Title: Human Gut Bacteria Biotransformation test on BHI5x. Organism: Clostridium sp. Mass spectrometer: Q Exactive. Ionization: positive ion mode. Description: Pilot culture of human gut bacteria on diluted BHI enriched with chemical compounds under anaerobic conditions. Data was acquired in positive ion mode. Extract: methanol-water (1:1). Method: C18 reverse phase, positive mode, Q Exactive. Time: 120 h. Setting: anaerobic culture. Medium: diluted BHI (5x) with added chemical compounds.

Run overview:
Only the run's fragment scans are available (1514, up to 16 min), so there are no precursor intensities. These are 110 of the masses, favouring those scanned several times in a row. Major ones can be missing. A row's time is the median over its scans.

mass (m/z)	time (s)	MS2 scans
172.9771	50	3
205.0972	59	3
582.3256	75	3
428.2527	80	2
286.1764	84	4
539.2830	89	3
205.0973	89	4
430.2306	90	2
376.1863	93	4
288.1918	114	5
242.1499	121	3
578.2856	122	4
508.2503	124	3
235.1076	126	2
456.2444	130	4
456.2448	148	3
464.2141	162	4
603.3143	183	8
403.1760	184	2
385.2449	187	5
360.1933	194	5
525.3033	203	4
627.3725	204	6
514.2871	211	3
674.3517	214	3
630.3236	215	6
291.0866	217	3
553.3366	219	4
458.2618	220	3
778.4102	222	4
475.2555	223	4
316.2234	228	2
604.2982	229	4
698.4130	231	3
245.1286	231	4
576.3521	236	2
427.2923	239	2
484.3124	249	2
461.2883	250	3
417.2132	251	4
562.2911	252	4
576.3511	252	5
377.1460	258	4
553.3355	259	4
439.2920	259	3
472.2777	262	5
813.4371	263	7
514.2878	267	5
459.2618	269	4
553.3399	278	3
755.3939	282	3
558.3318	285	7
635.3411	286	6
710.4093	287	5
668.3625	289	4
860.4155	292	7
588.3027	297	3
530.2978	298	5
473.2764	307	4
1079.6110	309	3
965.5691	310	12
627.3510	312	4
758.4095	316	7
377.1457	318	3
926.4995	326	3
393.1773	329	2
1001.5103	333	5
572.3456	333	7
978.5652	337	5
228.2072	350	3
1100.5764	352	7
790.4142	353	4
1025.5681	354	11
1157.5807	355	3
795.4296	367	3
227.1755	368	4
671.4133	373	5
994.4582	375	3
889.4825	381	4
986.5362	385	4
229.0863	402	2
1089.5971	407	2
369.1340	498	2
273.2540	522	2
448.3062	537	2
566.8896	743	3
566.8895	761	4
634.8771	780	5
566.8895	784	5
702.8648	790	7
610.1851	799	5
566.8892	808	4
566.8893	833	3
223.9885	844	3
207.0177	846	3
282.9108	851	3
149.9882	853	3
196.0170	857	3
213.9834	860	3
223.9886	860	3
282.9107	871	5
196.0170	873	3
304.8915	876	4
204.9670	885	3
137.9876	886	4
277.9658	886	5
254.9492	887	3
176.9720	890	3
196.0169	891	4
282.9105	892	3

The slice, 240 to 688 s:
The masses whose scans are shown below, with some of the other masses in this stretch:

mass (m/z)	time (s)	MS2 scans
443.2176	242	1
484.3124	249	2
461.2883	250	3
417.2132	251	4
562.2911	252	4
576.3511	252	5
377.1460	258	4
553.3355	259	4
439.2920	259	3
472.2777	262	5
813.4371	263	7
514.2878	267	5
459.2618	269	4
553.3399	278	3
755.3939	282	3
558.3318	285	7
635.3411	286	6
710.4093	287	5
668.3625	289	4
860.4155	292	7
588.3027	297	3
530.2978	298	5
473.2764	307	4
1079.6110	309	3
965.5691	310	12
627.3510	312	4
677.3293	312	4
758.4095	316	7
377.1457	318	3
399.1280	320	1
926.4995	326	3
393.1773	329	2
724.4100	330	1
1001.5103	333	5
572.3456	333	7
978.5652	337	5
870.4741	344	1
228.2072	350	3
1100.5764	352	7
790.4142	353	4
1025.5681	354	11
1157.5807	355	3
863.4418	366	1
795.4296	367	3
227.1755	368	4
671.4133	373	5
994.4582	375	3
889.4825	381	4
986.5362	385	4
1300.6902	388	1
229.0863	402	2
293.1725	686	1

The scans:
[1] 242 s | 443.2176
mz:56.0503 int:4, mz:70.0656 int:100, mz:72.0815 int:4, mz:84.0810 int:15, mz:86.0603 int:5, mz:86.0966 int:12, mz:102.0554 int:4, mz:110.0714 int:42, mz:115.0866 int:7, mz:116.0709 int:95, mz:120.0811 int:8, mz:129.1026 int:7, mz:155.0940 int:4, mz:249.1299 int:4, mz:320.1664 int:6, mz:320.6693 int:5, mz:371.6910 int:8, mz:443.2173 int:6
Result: Low-mass fragments fit 129.1026 C6H13N2O+, 120.0811 C8H10N+, 116.0709 C5H10NO2+, 115.0866 C5H11N2O+, 110.0714 C5H8N3+, 86.0966 C5H12N+, 86.0603 C4H8NO+, 84.0810 C5H10N+, 70.0656 C4H8N+. Possible markers: 110.0714 (histidine immonium), 84.0810 (lysine or pipecolate immonium), 70.0656 (proline immonium). No confident formula. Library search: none.

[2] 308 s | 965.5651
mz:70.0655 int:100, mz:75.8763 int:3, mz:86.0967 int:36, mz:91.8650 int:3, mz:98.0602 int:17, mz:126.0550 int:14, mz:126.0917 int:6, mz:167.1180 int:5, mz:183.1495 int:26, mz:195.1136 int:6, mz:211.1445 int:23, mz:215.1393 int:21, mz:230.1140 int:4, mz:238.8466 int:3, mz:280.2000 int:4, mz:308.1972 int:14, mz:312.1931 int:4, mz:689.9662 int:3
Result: Best ion formula, uncertain: C45H77N10O13+. Estimated probability 0.61.
Ranked candidates for C45H76N10O13 [M+H]+: CCC(C)C(N)C(=O)N1CCCC1C(=O)N1CCCC1C(=O)NC(CC(C)C)C(=O)NC(C(=O)NC(CCC(N)=O)C(=O)NC(C(=O)N1CCCC1C(=O)NC(C(=O)O)C(C)C)C(C)O)C(C)O: 0.12; none of these: 0.88
Fragment ions: 70.0655 C4H8N+; 86.0967 C5H12N+; 98.0602 C5H8NO+; 126.0550 C6H8NO2+; 126.0917 C7H12NO+; 167.1180 C9H15N2O+; 183.1495 C10H19N2O+; 195.1136 C10H15N2O2+; 211.1445 C11H19N2O2+; 215.1393 C10H19N2O3+; 308.1972 C16H26N3O3+

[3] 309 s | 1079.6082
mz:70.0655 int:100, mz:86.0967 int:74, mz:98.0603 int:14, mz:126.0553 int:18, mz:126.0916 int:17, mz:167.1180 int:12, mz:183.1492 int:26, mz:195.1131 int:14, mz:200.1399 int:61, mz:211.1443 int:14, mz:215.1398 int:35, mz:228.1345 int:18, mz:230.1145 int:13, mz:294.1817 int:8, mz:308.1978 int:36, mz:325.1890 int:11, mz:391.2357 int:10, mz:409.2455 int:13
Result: Tentatively CCC(C)C(NC(=O)C(N)CC(N)=O)C(=O)N1CCCC1C(=O)N1CCCC1C(=O)NC(CC(C)C)C(=O)NC(C(=O)NC(CCC(N)=O)C(=O)NC(C(=O)N1CCCC1C(=O)NC(C(=O)O)C(C)C)C(C)O)C(C)O or a related isomer (C49H82N12O15, [M+H]+). Estimated probability 0.52.
Ranked candidates for C49H82N12O15 [M+H]+: CCC(C)C(NC(=O)C(N)CC(N)=O)C(=O)N1CCCC1C(=O)N1CCCC1C(=O)NC(CC(C)C)C(=O)NC(C(=O)NC(CCC(N)=O)C(=O)NC(C(=O)N1CCCC1C(=O)NC(C(=O)O)C(C)C)C(C)O)C(C)O: 0.25; none of these: 0.75
Fragment ions: 70.0655 C4H8N+; 86.0967 C5H12N+; 98.0603 C5H8NO+; 126.0553 C6H8NO2+; 126.0916 C7H12NO+; 167.1180 C9H15N2O+; 183.1492 C10H19N2O+; 195.1131 C10H15N2O2+; 200.1399 C9H18N3O2+; 211.1443 C11H19N2O2+; 215.1398 C10H19N2O3+; 228.1345 C10H18N3O3+; 294.1817 C15H24N3O3+; 308.1978 C16H26N3O3+; 325.1890 C16H21N8+

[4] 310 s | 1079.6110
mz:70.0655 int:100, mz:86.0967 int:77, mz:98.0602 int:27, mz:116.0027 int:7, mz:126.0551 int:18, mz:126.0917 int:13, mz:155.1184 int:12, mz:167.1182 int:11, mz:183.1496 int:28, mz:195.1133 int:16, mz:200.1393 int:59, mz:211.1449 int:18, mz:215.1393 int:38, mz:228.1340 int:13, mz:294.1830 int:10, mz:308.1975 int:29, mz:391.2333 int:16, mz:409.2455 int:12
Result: Tentatively CCC(C)C(NC(=O)C(N)CC(N)=O)C(=O)N1CCCC1C(=O)N1CCCC1C(=O)NC(CC(C)C)C(=O)NC(C(=O)NC(CCC(N)=O)C(=O)NC(C(=O)N1CCCC1C(=O)NC(C(=O)O)C(C)C)C(C)O)C(C)O or a related isomer (C49H82N12O15, [M+H]+). Estimated probability 0.52.
Ranked candidates for C49H82N12O15 [M+H]+: CCC(C)C(NC(=O)C(N)CC(N)=O)C(=O)N1CCCC1C(=O)N1CCCC1C(=O)NC(CC(C)C)C(=O)NC(C(=O)NC(CCC(N)=O)C(=O)NC(C(=O)N1CCCC1C(=O)NC(C(=O)O)C(C)C)C(C)O)C(C)O: 0.25; none of these: 0.75
Fragment ions: 70.0655 C4H8N+; 86.0967 C5H12N+; 98.0602 C5H8NO+; 126.0551 C6H8NO2+; 126.0917 C7H12NO+; 155.1184 C8H15N2O+; 167.1182 C9H15N2O+; 183.1496 C10H19N2O+; 195.1133 C10H15N2O2+; 200.1393 C9H18N3O2+; 211.1449 C11H19N2O2+; 215.1393 C10H19N2O3+; 228.1340 C10H18N3O3+; 308.1975 C16H26N3O3+

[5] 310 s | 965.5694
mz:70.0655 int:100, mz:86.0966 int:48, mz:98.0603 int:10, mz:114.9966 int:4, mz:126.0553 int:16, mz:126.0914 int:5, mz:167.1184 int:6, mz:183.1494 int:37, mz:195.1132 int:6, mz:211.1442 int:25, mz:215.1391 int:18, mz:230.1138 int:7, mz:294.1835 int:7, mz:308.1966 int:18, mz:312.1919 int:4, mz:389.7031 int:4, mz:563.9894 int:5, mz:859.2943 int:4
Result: Best ion formula, uncertain: C45H77N10O13+. Estimated probability 0.61.
Ranked candidates for C45H76N10O13 [M+H]+: CCC(C)C(N)C(=O)N1CCCC1C(=O)N1CCCC1C(=O)NC(CC(C)C)C(=O)NC(C(=O)NC(CCC(N)=O)C(=O)NC(C(=O)N1CCCC1C(=O)NC(C(=O)O)C(C)C)C(C)O)C(C)O: 0.12; none of these: 0.88
Fragment ions: 70.0655 C4H8N+; 86.0966 C5H12N+; 98.0603 C5H8NO+; 126.0553 C6H8NO2+; 126.0914 C7H12NO+; 167.1184 C9H15N2O+; 183.1494 C10H19N2O+; 195.1132 C10H15N2O2+; 211.1442 C11H19N2O2+; 215.1391 C10H19N2O3+; 230.1138 C9H16N3O4+; 308.1966 C16H26N3O3+; 312.1919 C15H26N3O4+

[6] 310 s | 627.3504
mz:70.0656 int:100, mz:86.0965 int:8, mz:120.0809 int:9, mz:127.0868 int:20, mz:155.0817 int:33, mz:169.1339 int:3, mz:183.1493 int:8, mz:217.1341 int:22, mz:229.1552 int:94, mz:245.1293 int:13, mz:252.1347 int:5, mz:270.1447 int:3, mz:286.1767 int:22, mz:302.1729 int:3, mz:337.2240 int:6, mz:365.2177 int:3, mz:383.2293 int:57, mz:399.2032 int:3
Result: [M+H]+ of C32H46N6O7; probably Isoleucine, L-prolyl-phenylalanyl-prolylglycyl-prolyl-, CCC(C)C(NC(=O)C1CCCN1C(=O)CNC(=O)C1CCCN1C(=O)C(Cc1ccccc1)NC(=O)C1CCCN1)C(=O)O or a near isomer. Estimated probability 0.74. Class: Polypeptides.
Fragment ions: 70.0656 C4H8N+; 86.0965 C5H12N+; 120.0809 C8H10N+; 127.0868 C6H11N2O+; 155.0817 C7H11N2O2+; 183.1493 C10H19N2O+; 217.1341 C13H17N2O+; 229.1552 C11H21N2O3+; 245.1293 C14H17N2O2+; 252.1347 C12H18N3O3+; 286.1767 C13H24N3O4+; 337.2240 C17H29N4O3+; 383.2293 C18H31N4O5+

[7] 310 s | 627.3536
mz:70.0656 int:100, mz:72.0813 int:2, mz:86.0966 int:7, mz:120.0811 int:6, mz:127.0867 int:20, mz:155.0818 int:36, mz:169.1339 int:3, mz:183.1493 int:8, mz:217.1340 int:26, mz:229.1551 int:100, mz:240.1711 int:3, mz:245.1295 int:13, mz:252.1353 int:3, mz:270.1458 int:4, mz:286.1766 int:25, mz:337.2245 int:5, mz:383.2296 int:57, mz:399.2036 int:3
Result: [M+H]+ of C32H46N6O7; probably Isoleucine, L-prolyl-phenylalanyl-prolylglycyl-prolyl-, CCC(C)C(NC(=O)C1CCCN1C(=O)CNC(=O)C1CCCN1C(=O)C(Cc1ccccc1)NC(=O)C1CCCN1)C(=O)O or a near isomer. Estimated probability 0.74. Class: Polypeptides.
Fragment ions: 70.0656 C4H8N+; 86.0966 C5H12N+; 120.0811 C8H10N+; 127.0867 C6H11N2O+; 155.0818 C7H11N2O2+; 183.1493 C10H19N2O+; 217.1340 C13H17N2O+; 229.1551 C11H21N2O3+; 245.1295 C14H17N2O2+; 286.1766 C13H24N3O4+; 337.2245 C17H29N4O3+; 383.2296 C18H31N4O5+

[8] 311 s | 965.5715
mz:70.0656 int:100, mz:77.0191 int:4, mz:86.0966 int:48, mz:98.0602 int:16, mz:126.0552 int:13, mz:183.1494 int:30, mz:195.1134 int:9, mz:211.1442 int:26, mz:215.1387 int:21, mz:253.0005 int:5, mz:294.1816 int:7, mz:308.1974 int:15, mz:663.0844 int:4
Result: Best ion formula, uncertain: C45H77N10O13+. Estimated probability 0.61.
Ranked candidates for C45H76N10O13 [M+H]+: CCC(C)C(N)C(=O)N1CCCC1C(=O)N1CCCC1C(=O)NC(CC(C)C)C(=O)NC(C(=O)NC(CCC(N)=O)C(=O)NC(C(=O)N1CCCC1C(=O)NC(C(=O)O)C(C)C)C(C)O)C(C)O: 0.12; none of these: 0.88
Fragment ions: 70.0656 C4H8N+; 86.0966 C5H12N+; 98.0602 C5H8NO+; 126.0552 C6H8NO2+; 183.1494 C10H19N2O+; 195.1134 C10H15N2O2+; 211.1442 C11H19N2O2+; 215.1387 C10H19N2O3+; 294.1816 C15H24N3O3+; 308.1974 C16H26N3O3+

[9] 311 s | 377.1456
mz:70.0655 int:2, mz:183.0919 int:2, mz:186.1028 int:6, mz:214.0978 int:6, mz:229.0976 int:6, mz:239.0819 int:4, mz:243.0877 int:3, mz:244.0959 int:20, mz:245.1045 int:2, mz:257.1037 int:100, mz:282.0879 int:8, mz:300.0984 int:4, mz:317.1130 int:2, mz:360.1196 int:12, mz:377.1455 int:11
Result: [M+H]+ of C17H20N4O6, probably Riboflavin, Cc1cc2nc3c(=O)[nH]c(=O)nc-3n(CC(O)C(O)C(O)CO)c2cc1C. Estimated probability 0.81. Class: Pteridines and derivatives.
Ranked candidates for C17H20N4O6 [M+H]+: Riboflavin, Cc1cc2nc3c(=O)[nH]c(=O)nc-3n(CC(O)C(O)C(O)CO)c2cc1C: 0.81; none of these: 0.19
Fragment ions: 186.1028 C11H12N3+ (loss of C6H9NO6); 214.0978 C12H12N3O+ (loss of C5H9NO5); 229.0976 C13H13N2O2+ (loss of C4H8N2O4); 244.0959 C12H12N4O2+•; 257.1037 C13H13N4O2+ from *Cn1c2nc(=O)[nH]c(=O)c-2nc2cc(C)c(C)cc21; 282.0879 C15H12N3O3+; 360.1196 C17H18N3O6+ (loss of NH3); 377.1455 precursor

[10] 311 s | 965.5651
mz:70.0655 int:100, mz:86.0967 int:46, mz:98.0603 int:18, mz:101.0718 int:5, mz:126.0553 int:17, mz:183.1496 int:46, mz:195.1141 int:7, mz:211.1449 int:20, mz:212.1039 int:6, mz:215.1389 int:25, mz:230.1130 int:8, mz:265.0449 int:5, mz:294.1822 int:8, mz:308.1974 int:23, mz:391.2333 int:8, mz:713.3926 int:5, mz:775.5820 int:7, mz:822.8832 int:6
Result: Best ion formula, uncertain: C45H77N10O13+. Estimated probability 0.61.
Ranked candidates for C45H76N10O13 [M+H]+: CCC(C)C(N)C(=O)N1CCCC1C(=O)N1CCCC1C(=O)NC(CC(C)C)C(=O)NC(C(=O)NC(CCC(N)=O)C(=O)NC(C(=O)N1CCCC1C(=O)NC(C(=O)O)C(C)C)C(C)O)C(C)O: 0.12; none of these: 0.88
Fragment ions: 70.0655 C4H8N+; 86.0967 C5H12N+; 98.0603 C5H8NO+; 101.0718 C4H9N2O+; 126.0553 C6H8NO2+; 183.1496 C10H19N2O+; 195.1141 C10H15N2O2+; 211.1449 C11H19N2O2+; 212.1039 C9H14N3O3+; 215.1389 C10H19N2O3+; 294.1822 C15H24N3O3+; 308.1974 C16H26N3O3+; 775.5820 C41H75N8O6+ (loss of C4H2N2O7)

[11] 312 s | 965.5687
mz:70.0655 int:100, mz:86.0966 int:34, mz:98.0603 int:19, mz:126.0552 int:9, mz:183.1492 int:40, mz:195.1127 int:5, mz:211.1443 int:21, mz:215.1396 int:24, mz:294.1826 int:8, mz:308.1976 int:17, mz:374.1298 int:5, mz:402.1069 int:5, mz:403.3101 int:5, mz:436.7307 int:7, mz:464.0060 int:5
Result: Best ion formula, uncertain: C45H77N10O13+. Estimated probability 0.61.
Ranked candidates for C45H76N10O13 [M+H]+: CCC(C)C(N)C(=O)N1CCCC1C(=O)N1CCCC1C(=O)NC(CC(C)C)C(=O)NC(C(=O)NC(CCC(N)=O)C(=O)NC(C(=O)N1CCCC1C(=O)NC(C(=O)O)C(C)C)C(C)O)C(C)O: 0.12; none of these: 0.88
Fragment ions: 70.0655 C4H8N+; 86.0966 C5H12N+; 98.0603 C5H8NO+; 126.0552 C6H8NO2+; 183.1492 C10H19N2O+; 195.1127 C10H15N2O2+; 211.1443 C11H19N2O2+; 215.1396 C10H19N2O3+; 294.1826 C15H24N3O3+; 308.1976 C16H26N3O3+; 402.1069 C18H12N9O3+; 403.3101 C28H39N2+

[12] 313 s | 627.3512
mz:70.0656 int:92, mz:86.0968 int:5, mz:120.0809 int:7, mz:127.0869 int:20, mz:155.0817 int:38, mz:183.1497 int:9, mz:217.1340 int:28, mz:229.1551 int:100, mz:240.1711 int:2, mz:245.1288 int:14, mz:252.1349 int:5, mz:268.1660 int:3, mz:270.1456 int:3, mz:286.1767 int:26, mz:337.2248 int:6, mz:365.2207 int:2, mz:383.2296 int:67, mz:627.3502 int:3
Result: [M+H]+ of C32H46N6O7; probably Isoleucine, L-prolyl-phenylalanyl-prolylglycyl-prolyl-, CCC(C)C(NC(=O)C1CCCN1C(=O)CNC(=O)C1CCCN1C(=O)C(Cc1ccccc1)NC(=O)C1CCCN1)C(=O)O or a near isomer. Estimated probability 0.74. Class: Polypeptides.
Fragment ions: 70.0656 C4H8N+; 86.0968 C5H12N+; 120.0809 C8H10N+; 127.0869 C6H11N2O+; 155.0817 C7H11N2O2+; 183.1497 C10H19N2O+; 217.1340 C13H17N2O+; 229.1551 C11H21N2O3+; 245.1288 C14H17N2O2+; 252.1349 C12H18N3O3+; 286.1767 C13H24N3O4+; 337.2248 C17H29N4O3+; 383.2296 C18H31N4O5+; 627.3502 precursor

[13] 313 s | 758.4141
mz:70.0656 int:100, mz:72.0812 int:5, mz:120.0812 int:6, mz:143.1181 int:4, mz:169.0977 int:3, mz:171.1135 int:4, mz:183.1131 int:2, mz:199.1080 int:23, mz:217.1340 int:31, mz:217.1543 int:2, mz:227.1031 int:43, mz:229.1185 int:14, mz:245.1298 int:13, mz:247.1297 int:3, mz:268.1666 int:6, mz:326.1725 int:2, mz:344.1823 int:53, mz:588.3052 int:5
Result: Low-mass fragments fit 120.0812 C8H10N+, 70.0656 C4H8N+. Possible markers: 70.0656 (proline immonium). No confident formula. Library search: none.

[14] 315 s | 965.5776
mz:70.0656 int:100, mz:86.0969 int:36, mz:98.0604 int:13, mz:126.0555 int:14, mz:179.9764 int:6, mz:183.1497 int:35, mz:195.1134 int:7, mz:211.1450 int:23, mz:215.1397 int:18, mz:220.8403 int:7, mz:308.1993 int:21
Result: Low-mass fragments fit 126.0555 C6H8NO2+, 98.0604 C5H8NO+, 86.0969 C5H12N+, 70.0656 C4H8N+. Possible markers: 86.0969 (leucine or isoleucine immonium), 70.0656 (proline immonium). No confident formula. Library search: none.

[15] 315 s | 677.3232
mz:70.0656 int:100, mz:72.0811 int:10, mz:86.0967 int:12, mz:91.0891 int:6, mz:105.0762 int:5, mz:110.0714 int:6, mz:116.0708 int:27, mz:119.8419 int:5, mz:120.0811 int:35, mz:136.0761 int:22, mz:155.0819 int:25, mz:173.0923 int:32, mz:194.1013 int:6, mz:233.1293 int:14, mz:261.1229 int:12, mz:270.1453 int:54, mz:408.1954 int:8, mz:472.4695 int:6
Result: Low-mass fragments fit 173.0923 C7H13N2O3+, 155.0819 C7H11N2O2+, 136.0761 C8H10NO+, 120.0811 C8H10N+, 116.0708 C5H10NO2+, 110.0714 C5H8N3+, 86.0967 C5H12N+, 72.0811 C4H10N+, 70.0656 C4H8N+. Possible markers: 136.0761 (tyrosine immonium), 120.0811 (phenylalanine immonium), 70.0656 (proline immonium). No confident formula. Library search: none.

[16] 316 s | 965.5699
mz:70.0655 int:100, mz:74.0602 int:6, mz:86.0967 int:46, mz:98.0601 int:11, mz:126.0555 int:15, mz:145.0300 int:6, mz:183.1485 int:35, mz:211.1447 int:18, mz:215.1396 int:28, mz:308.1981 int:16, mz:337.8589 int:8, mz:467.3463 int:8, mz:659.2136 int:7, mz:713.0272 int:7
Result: Best ion formula, uncertain: C45H77N10O13+. Estimated probability 0.61.
Ranked candidates for C45H76N10O13 [M+H]+: CCC(C)C(N)C(=O)N1CCCC1C(=O)N1CCCC1C(=O)NC(CC(C)C)C(=O)NC(C(=O)NC(CCC(N)=O)C(=O)NC(C(=O)N1CCCC1C(=O)NC(C(=O)O)C(C)C)C(C)O)C(C)O: 0.12; none of these: 0.88
Fragment ions: 70.0655 C4H8N+; 74.0602 C3H8NO+; 86.0967 C5H12N+; 98.0601 C5H8NO+; 126.0555 C6H8NO2+; 211.1447 C11H19N2O2+; 215.1396 C10H19N2O3+; 308.1981 C16H26N3O3+

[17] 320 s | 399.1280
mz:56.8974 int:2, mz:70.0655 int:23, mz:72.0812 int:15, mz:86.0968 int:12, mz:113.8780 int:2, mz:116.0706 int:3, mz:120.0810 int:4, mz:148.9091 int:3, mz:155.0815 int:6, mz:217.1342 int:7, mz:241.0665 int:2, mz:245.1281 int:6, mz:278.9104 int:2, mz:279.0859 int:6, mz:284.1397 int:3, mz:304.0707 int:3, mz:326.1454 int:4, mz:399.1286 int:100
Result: Comes out with scan 9, and the two masses fit one molecule, C17H20N4O6, as [M+H]+ there and [M+Na]+ here. Tentatively Riboflavin, Cc1cc2nc3c(=O)[nH]c(=O)nc-3n(CC(O)C(O)C(O)CO)c2cc1C or a related isomer (C17H20N4O6, [M+Na]+). This ion alone may not settle the call. Estimated probability 0.54.
Fragment ions: 70.0655 C4H8N+; 72.0812 C4H10N+; 86.0968 C5H12N+; 116.0706 C5H10NO2+; 120.0810 C8H10N+; 155.0815 C7H11N2O2+; 217.1342 C13H17N2O+ (loss of C4H3N2NaO5); 245.1281 C14H17N2O2+ (loss of C3H3N2NaO4); 284.1397 C16H18N3O2+ (loss of CH2NNaO4); 399.1286 precursor

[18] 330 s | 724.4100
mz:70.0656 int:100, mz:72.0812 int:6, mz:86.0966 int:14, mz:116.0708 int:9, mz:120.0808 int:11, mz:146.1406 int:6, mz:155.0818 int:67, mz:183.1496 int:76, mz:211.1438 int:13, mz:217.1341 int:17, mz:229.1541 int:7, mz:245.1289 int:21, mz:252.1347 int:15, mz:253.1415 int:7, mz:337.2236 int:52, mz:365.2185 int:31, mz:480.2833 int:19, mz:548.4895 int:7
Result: Low-mass fragments fit 155.0818 C7H11N2O2+, 146.1406 C5H16N5+, 120.0808 C8H10N+, 116.0708 C5H10NO2+, 86.0966 C5H12N+, 72.0812 C4H10N+, 70.0656 C4H8N+. Possible markers: 70.0656 (proline immonium). No confident formula. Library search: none.

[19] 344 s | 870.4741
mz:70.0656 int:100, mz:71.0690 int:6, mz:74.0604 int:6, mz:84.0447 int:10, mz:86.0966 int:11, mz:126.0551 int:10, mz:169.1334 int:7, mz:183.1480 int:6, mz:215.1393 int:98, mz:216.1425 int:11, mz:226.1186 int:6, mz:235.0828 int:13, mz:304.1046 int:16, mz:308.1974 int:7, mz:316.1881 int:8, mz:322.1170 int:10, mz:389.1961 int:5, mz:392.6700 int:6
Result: Low-mass fragments fit 126.0551 C6H8NO2+, 86.0966 C5H12N+, 84.0447 C4H6NO+, 74.0604 C3H8NO+, 70.0656 C4H8N+. Possible markers: 70.0656 (proline immonium). No confident formula. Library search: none.

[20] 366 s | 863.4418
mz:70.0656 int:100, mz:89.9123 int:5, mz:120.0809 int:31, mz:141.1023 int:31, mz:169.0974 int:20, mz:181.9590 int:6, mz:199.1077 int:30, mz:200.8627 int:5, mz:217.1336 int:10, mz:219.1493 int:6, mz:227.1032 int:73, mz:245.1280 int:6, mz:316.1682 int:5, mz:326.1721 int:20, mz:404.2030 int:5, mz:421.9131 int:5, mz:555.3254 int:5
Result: Low-mass fragments fit 169.0974 C8H13N2O2+, 141.1023 C7H13N2O+, 120.0809 C8H10N+, 70.0656 C4H8N+. Possible markers: 120.0809 (phenylalanine immonium), 70.0656 (proline immonium). No confident formula. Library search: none.

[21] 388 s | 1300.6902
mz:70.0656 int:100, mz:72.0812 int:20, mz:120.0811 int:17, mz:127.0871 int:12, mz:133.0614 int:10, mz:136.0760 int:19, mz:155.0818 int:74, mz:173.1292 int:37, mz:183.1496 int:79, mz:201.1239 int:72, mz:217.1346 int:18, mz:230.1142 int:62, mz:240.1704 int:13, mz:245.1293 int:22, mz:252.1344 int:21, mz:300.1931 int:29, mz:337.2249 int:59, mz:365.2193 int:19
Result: Best ion formula, uncertain: C64H94N13O16+. Estimated probability 0.59.
Fragment ions: 70.0656 C4H8N+; 72.0812 C4H10N+; 120.0811 C8H10N+; 127.0871 C6H11N2O+; 133.0614 C4H9N2O3+; 136.0760 C8H10NO+; 155.0818 C7H11N2O2+; 173.1292 C8H17N2O2+; 183.1496 C10H19N2O+; 201.1239 C9H17N2O3+; 217.1346 C13H17N2O+; 230.1142 C9H16N3O4+; 240.1704 C12H22N3O2+; 245.1293 C14H17N2O2+; 252.1344 C12H18N3O3+; 337.2249 C17H29N4O3+

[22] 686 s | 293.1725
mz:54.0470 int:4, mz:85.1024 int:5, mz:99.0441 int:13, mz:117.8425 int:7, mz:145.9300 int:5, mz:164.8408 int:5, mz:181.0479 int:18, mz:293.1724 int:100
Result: Best ion formula, uncertain: C15H26NaO4+. Estimated probability 0.50.
Fragment ions: 99.0441 C5H7O2+ (loss of C10H19NaO2); 181.0479 C7H10NaO4+ (loss of C8H16); 293.1724 precursor

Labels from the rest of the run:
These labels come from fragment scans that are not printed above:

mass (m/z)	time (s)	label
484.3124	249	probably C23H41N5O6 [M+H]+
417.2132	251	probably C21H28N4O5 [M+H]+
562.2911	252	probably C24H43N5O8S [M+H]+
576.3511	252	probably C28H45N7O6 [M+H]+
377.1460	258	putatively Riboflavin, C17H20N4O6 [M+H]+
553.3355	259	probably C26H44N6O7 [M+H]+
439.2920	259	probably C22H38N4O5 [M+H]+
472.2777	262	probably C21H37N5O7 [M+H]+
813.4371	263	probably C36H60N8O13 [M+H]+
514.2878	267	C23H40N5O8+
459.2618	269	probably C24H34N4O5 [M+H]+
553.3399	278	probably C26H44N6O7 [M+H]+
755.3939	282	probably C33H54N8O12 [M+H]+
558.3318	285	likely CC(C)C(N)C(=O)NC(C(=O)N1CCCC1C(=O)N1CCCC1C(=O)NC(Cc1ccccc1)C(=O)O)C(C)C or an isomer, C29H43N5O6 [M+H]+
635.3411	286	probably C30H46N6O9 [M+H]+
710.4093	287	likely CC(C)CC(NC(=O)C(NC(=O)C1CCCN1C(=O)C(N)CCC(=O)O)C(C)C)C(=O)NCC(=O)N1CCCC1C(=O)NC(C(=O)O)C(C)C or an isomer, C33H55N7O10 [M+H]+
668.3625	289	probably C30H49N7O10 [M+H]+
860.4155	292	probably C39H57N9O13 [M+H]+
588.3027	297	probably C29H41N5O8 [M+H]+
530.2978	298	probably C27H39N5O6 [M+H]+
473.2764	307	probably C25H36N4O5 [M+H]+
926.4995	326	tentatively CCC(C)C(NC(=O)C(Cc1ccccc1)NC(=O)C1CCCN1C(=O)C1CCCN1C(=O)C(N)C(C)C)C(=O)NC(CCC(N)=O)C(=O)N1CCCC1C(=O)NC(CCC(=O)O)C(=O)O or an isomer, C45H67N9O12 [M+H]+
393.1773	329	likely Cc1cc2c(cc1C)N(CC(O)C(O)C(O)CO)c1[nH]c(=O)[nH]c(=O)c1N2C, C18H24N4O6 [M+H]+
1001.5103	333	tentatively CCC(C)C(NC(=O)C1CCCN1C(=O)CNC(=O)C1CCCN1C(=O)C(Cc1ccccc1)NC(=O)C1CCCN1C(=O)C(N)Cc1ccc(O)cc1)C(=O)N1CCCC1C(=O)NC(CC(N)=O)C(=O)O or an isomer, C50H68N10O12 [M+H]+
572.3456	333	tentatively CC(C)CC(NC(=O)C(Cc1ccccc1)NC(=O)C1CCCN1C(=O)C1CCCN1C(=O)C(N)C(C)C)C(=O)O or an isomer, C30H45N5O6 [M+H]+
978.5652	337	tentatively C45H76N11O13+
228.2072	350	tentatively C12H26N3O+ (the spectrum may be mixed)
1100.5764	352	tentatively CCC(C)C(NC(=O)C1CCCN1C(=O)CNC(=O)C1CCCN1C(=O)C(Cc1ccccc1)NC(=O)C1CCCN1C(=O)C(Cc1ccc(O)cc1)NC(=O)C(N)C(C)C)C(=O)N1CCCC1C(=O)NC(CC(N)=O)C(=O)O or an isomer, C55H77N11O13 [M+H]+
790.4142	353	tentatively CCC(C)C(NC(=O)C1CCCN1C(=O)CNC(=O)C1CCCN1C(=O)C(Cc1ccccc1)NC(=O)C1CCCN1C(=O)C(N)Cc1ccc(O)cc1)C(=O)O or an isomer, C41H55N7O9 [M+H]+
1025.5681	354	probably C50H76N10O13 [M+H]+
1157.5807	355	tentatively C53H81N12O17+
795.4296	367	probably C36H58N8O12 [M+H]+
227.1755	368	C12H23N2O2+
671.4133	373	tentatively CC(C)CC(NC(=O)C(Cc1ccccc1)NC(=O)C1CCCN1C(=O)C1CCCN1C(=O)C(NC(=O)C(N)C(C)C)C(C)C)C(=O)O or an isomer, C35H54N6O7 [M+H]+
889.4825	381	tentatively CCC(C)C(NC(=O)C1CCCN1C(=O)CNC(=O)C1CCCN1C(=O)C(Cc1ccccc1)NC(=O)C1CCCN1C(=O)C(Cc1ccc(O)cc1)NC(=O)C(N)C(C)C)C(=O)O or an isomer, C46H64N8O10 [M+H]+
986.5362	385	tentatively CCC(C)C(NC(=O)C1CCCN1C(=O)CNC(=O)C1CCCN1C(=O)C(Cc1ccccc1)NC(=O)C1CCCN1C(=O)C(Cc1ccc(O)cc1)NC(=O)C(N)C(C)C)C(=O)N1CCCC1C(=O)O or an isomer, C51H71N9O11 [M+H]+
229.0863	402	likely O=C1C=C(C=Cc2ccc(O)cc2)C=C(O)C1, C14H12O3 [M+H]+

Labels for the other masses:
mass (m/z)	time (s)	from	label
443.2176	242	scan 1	no label
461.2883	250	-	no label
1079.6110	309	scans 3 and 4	tentatively CCC(C)C(NC(=O)C(N)CC(N)=O)C(=O)N1CCCC1C(=O)N1CCCC1C(=O)NC(CC(C)C)C(=O)NC(C(=O)NC(CCC(N)=O)C(=O)NC(C(=O)N1CCCC1C(=O)NC(C(=O)O)C(C)C)C(C)O)C(C)O or an isomer, C49H82N12O15 [M+H]+
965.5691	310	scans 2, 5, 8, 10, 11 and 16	tentatively C45H77N10O13+
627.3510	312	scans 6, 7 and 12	likely Isoleucine, L-prolyl-phenylalanyl-prolylglycyl-prolyl- or an isomer, C32H46N6O7 [M+H]+
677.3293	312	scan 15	no label
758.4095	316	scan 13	no label
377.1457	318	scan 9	likely Riboflavin, C17H20N4O6 [M+H]+
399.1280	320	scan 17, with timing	probably [M+Na]+ of the molecule that gives 377.1457 (likely Riboflavin)
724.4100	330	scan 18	no label
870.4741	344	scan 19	no label
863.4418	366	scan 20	no label
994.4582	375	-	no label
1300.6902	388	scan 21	tentatively C64H94N13O16+
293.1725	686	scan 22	tentatively C15H26NaO4+

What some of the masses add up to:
- At 318 s, 2 masses probably come from one molecule, likely Riboflavin (C17H20N4O6): 377.1457 [M+H]+ and 399.1280 [M+Na]+.